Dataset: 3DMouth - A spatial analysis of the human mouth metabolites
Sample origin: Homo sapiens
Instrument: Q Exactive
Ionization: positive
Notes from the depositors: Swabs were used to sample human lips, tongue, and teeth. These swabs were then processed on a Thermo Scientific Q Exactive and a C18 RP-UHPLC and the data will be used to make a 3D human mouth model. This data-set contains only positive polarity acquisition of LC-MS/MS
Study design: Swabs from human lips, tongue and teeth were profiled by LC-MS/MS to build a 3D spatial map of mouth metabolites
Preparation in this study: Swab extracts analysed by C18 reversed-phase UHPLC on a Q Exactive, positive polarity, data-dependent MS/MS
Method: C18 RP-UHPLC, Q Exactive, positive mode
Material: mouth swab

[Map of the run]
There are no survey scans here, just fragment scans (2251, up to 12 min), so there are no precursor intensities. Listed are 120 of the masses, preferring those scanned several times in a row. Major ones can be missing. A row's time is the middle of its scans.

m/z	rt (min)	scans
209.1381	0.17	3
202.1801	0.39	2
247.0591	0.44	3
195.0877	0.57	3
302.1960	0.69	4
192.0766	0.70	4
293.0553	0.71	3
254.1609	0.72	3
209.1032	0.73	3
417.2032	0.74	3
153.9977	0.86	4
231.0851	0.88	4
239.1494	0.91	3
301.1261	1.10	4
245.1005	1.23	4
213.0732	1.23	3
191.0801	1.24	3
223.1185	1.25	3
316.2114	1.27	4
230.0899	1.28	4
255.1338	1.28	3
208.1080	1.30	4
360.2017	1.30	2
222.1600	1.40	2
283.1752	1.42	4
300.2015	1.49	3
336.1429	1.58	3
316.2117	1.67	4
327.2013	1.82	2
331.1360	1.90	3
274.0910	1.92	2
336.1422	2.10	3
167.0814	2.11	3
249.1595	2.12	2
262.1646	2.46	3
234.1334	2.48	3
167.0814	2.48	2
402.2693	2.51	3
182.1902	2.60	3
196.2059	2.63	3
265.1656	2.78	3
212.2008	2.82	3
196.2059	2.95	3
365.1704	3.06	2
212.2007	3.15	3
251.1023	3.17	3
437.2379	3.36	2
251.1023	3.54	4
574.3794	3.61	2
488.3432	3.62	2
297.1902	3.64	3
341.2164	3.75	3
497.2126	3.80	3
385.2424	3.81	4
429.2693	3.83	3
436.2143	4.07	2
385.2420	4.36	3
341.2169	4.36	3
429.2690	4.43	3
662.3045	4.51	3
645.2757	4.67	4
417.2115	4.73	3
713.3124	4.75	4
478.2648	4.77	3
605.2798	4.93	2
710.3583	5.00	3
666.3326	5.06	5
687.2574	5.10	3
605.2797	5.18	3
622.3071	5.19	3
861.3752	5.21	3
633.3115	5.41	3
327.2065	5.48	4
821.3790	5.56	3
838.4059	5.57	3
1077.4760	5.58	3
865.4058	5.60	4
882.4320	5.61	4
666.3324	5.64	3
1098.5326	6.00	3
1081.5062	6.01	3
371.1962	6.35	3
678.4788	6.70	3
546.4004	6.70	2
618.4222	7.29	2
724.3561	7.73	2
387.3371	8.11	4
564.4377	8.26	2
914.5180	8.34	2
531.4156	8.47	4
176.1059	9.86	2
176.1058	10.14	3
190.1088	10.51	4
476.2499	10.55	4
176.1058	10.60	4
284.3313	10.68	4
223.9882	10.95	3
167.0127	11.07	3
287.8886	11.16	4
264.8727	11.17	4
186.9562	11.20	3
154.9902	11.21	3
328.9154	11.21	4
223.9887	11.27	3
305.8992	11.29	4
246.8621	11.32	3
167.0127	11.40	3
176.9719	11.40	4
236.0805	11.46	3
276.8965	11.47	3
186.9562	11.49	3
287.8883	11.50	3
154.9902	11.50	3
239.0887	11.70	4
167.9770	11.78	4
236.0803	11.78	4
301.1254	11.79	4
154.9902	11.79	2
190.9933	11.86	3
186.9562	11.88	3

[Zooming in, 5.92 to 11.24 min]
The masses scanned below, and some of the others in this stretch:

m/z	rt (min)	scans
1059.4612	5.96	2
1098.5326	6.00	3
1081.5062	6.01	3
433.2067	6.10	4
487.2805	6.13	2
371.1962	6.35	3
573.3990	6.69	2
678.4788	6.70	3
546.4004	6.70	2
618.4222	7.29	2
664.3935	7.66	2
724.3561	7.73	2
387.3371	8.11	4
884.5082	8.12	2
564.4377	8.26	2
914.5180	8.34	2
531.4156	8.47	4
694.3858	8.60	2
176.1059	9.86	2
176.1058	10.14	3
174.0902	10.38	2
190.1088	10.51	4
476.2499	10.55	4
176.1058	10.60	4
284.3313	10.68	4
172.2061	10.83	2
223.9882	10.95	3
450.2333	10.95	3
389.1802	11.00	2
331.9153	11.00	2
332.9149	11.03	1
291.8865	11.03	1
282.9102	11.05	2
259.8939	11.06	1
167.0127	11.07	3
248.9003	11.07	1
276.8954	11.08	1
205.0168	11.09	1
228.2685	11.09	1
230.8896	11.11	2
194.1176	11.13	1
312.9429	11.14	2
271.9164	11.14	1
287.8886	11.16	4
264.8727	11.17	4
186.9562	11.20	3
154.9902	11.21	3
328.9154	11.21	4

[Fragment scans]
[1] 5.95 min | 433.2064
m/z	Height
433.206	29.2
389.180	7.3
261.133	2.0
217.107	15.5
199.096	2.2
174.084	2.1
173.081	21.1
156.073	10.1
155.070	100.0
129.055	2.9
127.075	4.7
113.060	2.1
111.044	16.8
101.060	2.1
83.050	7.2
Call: [M+H]+ of C20H32O10; best candidate, uncertain: 1,4,7,14,17,20-hexaoxacyclohexacosane-8,13,21,26-tetrone, O=C1CCCCC(=O)OCCOCCOC(=O)CCCCC(=O)OCCOCCO1. Likely class: Carboxylic acids and derivatives.
Possible structures for C20H32O10 [M+H]+ (probability): 0.67 1,4,7,14,17,20-hexaoxacyclohexacosane-8,13,21,26-tetrone, O=C1CCCCC(=O)OCCOCCOC(=O)CCCCC(=O)OCCOCCO1; 0.33 none of these
Peak assignments: 433.206: C20H33O10+ (precursor); 389.180: C18H29O9+ (loss of C2H4O); 217.107: C10H17O5+; 173.081: C8H13O4+; 127.075: C7H11O2+; 111.044: C6H7O2+; 83.050: C5H7O+

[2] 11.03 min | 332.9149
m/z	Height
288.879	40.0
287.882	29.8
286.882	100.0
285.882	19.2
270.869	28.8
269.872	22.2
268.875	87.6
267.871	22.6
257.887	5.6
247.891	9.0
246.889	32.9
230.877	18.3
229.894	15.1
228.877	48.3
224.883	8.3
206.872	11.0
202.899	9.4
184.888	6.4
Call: Likely inorganic or metal-containing ion.

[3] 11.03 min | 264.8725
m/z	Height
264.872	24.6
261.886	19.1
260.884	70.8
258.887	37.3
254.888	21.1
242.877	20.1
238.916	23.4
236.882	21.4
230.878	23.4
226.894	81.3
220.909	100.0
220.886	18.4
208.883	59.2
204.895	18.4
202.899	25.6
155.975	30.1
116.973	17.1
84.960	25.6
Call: Likely inorganic or metal-containing ion.

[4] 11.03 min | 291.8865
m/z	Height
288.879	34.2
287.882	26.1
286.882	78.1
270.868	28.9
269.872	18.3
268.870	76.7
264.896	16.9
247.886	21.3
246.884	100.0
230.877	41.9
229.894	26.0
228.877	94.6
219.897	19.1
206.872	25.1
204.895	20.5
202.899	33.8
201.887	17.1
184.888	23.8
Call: Likely inorganic or metal-containing ion.

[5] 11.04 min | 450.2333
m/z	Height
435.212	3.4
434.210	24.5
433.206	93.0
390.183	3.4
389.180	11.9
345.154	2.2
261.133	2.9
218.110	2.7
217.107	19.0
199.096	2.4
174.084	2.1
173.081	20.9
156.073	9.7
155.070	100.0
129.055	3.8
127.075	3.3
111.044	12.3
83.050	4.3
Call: [M+NH4]+ of C20H32O10, probably 1,4,7,14,17,20-hexaoxacyclohexacosane-8,13,21,26-tetrone, O=C1CCCCC(=O)OCCOCCOC(=O)CCCCC(=O)OCCOCCO1. Likely class: Carboxylic acids and derivatives.
Possible structures for C20H32O10 [M+NH4]+ (probability): 0.74 1,4,7,14,17,20-hexaoxacyclohexacosane-8,13,21,26-tetrone, O=C1CCCCC(=O)OCCOCCOC(=O)CCCCC(=O)OCCOCCO1; 0.26 none of these
Peak assignments: 433.206: C20H33O10+ (loss of NH3); 389.180: C18H29O9+ (loss of C2H7NO); 217.107: C10H17O5+; 173.081: C8H13O4+; 111.044: C6H7O2+; 83.050: C5H7O+

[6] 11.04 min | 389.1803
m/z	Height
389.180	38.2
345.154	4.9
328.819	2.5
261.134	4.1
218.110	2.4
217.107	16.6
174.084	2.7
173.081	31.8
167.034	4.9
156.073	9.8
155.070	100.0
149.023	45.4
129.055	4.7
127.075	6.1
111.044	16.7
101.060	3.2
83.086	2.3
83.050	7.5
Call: [M+H]+ of C18H28O9; best candidate, uncertain: 1,4,7,14,17-pentaoxacyclotricosane-8,13,18,23-tetrone, O=C1CCCCC(=O)OCCOC(=O)CCCCC(=O)OCCOCCO1.
Possible structures for C18H28O9 [M+H]+ (probability): 0.65 1,4,7,14,17-pentaoxacyclotricosane-8,13,18,23-tetrone, O=C1CCCCC(=O)OCCOC(=O)CCCCC(=O)OCCOCCO1; 0.35 none of these
Peak assignments: 389.180: C18H29O9+ (precursor); 345.154: C16H25O8+ (loss of C2H4O); 261.134: C12H21O6+ (loss of C6H8O3); 217.107: C10H17O5+ (loss of C8H12O4); 173.081: C8H13O4+; 167.034: C8H7O4+; 149.023: C8H5O3+; 129.055: C6H9O3+; 127.075: C7H11O2+; 111.044: C6H7O2+; 83.050: C5H7O+

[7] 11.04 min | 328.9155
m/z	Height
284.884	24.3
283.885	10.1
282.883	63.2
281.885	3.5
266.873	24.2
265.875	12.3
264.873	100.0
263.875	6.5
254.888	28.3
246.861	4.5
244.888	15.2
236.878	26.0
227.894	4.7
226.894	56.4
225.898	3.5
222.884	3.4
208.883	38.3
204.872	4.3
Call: Likely inorganic or metal-containing ion.

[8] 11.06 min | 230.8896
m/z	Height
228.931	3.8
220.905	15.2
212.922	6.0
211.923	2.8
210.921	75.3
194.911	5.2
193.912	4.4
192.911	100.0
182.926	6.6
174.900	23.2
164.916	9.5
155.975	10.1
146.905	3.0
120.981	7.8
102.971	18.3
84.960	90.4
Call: Likely inorganic or metal-containing ion.

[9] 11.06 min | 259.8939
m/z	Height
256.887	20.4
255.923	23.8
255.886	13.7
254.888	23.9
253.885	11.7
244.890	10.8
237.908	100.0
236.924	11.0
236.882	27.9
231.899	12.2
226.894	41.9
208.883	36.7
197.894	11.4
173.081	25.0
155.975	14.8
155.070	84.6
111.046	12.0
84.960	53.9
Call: Likely inorganic or metal-containing ion.

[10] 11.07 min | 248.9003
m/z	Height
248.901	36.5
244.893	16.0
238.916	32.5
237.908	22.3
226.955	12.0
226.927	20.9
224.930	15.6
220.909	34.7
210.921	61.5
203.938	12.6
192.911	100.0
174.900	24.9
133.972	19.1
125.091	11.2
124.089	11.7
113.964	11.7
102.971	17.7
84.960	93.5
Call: Likely inorganic or metal-containing ion.

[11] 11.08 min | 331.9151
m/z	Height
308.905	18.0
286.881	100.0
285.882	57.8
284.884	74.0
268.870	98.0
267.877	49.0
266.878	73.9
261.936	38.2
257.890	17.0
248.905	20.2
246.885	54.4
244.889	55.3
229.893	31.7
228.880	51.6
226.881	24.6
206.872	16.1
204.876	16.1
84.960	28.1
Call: Likely inorganic or metal-containing ion.

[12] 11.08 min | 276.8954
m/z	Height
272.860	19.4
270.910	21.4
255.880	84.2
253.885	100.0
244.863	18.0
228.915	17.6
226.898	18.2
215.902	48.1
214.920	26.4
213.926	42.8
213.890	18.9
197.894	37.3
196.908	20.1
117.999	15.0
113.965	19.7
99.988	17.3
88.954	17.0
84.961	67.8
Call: Likely inorganic or metal-containing ion.

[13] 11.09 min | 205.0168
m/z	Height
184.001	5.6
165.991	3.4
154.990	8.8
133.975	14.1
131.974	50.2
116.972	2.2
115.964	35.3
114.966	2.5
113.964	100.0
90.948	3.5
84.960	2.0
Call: Likely inorganic or metal-containing ion.

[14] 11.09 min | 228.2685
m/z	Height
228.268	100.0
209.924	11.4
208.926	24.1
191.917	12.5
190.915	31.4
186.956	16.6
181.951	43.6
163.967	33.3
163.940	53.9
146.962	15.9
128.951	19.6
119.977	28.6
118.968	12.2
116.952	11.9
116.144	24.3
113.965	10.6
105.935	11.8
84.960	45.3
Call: Tentative composition C15H34N+. Much of the strong signal is not assigned to this ion.

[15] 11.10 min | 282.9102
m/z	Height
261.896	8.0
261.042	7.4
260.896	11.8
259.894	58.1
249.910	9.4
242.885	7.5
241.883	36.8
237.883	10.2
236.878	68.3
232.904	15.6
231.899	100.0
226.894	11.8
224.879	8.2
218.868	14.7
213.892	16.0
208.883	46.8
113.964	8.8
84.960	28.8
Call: Likely inorganic or metal-containing ion.

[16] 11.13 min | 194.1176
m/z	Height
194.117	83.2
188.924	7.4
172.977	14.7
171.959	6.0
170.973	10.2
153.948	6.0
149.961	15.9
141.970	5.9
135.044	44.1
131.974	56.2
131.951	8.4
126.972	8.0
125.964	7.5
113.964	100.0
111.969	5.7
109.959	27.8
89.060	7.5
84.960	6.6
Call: Tentative composition C11H16NO2+. Much of the strong signal is not assigned to this ion.

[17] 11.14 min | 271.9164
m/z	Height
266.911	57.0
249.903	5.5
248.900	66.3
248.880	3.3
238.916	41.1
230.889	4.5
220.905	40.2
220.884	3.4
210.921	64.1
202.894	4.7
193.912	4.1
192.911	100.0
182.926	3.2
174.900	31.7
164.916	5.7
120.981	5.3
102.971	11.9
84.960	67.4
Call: Likely inorganic or metal-containing ion.

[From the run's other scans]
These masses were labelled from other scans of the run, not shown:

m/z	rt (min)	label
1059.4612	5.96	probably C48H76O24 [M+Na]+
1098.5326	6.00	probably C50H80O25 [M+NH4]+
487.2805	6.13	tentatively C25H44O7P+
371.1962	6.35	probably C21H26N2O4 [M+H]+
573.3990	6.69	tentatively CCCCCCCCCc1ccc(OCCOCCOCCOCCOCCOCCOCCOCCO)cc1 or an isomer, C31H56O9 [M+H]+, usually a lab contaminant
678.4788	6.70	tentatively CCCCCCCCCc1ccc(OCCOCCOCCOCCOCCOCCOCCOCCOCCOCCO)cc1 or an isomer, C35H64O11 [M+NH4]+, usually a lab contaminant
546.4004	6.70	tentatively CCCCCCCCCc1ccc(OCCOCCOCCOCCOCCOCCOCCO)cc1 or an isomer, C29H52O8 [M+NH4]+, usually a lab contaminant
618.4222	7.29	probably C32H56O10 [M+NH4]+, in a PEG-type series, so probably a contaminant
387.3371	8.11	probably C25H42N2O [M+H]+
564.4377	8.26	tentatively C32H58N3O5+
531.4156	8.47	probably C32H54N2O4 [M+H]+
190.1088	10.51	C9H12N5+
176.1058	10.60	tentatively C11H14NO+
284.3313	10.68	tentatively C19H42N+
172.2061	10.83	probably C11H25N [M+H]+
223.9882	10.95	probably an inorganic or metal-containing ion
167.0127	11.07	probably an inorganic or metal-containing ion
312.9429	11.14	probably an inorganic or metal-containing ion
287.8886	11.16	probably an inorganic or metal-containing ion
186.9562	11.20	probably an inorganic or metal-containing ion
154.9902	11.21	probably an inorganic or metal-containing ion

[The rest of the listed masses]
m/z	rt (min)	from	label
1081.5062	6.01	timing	probably [M+H]+ of the molecule that gives 1098.5326 (C50H80O25)
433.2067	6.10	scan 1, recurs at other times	tentatively 1,4,7,14,17,20-hexaoxacyclohexacosane-8,13,21,26-tetrone, C20H32O10 [M+H]+, usually a lab contaminant (perhaps background, or a peak's tail)
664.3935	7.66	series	probably an ethoxylated polymer, in a series 44.026 Da apart in neutral mass
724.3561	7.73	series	probably an ethoxylated polymer, in a series 44.026 Da apart in neutral mass
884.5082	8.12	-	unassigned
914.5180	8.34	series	probably an ethoxylated polymer, in a series 44.026 Da apart in neutral mass
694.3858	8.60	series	probably an ethoxylated polymer, in a series 44.026 Da apart in neutral mass
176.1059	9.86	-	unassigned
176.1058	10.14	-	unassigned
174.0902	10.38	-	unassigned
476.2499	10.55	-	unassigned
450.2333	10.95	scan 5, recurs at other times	likely 1,4,7,14,17,20-hexaoxacyclohexacosane-8,13,21,26-tetrone, C20H32O10 [M+NH4]+, usually a lab contaminant (perhaps background, or a peak's tail)
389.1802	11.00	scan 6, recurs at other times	tentatively 1,4,7,14,17-pentaoxacyclotricosane-8,13,18,23-tetrone, C18H28O9 [M+H]+, usually a lab contaminant (perhaps background, or a peak's tail)
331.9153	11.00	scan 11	probably an inorganic or metal-containing ion
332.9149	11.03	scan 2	probably an inorganic or metal-containing ion
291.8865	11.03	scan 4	probably an inorganic or metal-containing ion
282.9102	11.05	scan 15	probably an inorganic or metal-containing ion
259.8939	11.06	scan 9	probably an inorganic or metal-containing ion
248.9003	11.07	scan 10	probably an inorganic or metal-containing ion
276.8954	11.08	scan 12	probably an inorganic or metal-containing ion
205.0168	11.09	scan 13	probably an inorganic or metal-containing ion
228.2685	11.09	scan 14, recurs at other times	tentatively C15H34N+ (the spectrum may be mixed) (perhaps background, or a peak's tail)
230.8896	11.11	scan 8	probably an inorganic or metal-containing ion
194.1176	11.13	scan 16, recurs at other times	tentatively C11H16NO2+ (the spectrum may be mixed) (perhaps background, or a peak's tail)
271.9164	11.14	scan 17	probably an inorganic or metal-containing ion
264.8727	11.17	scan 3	probably an inorganic or metal-containing ion
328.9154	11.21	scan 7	probably an inorganic or metal-containing ion

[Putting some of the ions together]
- At 6.00 min, 2 masses probably come from one molecule, C50H80O25: 1098.5326 [M+NH4]+ and 1081.5062 [M+H]+.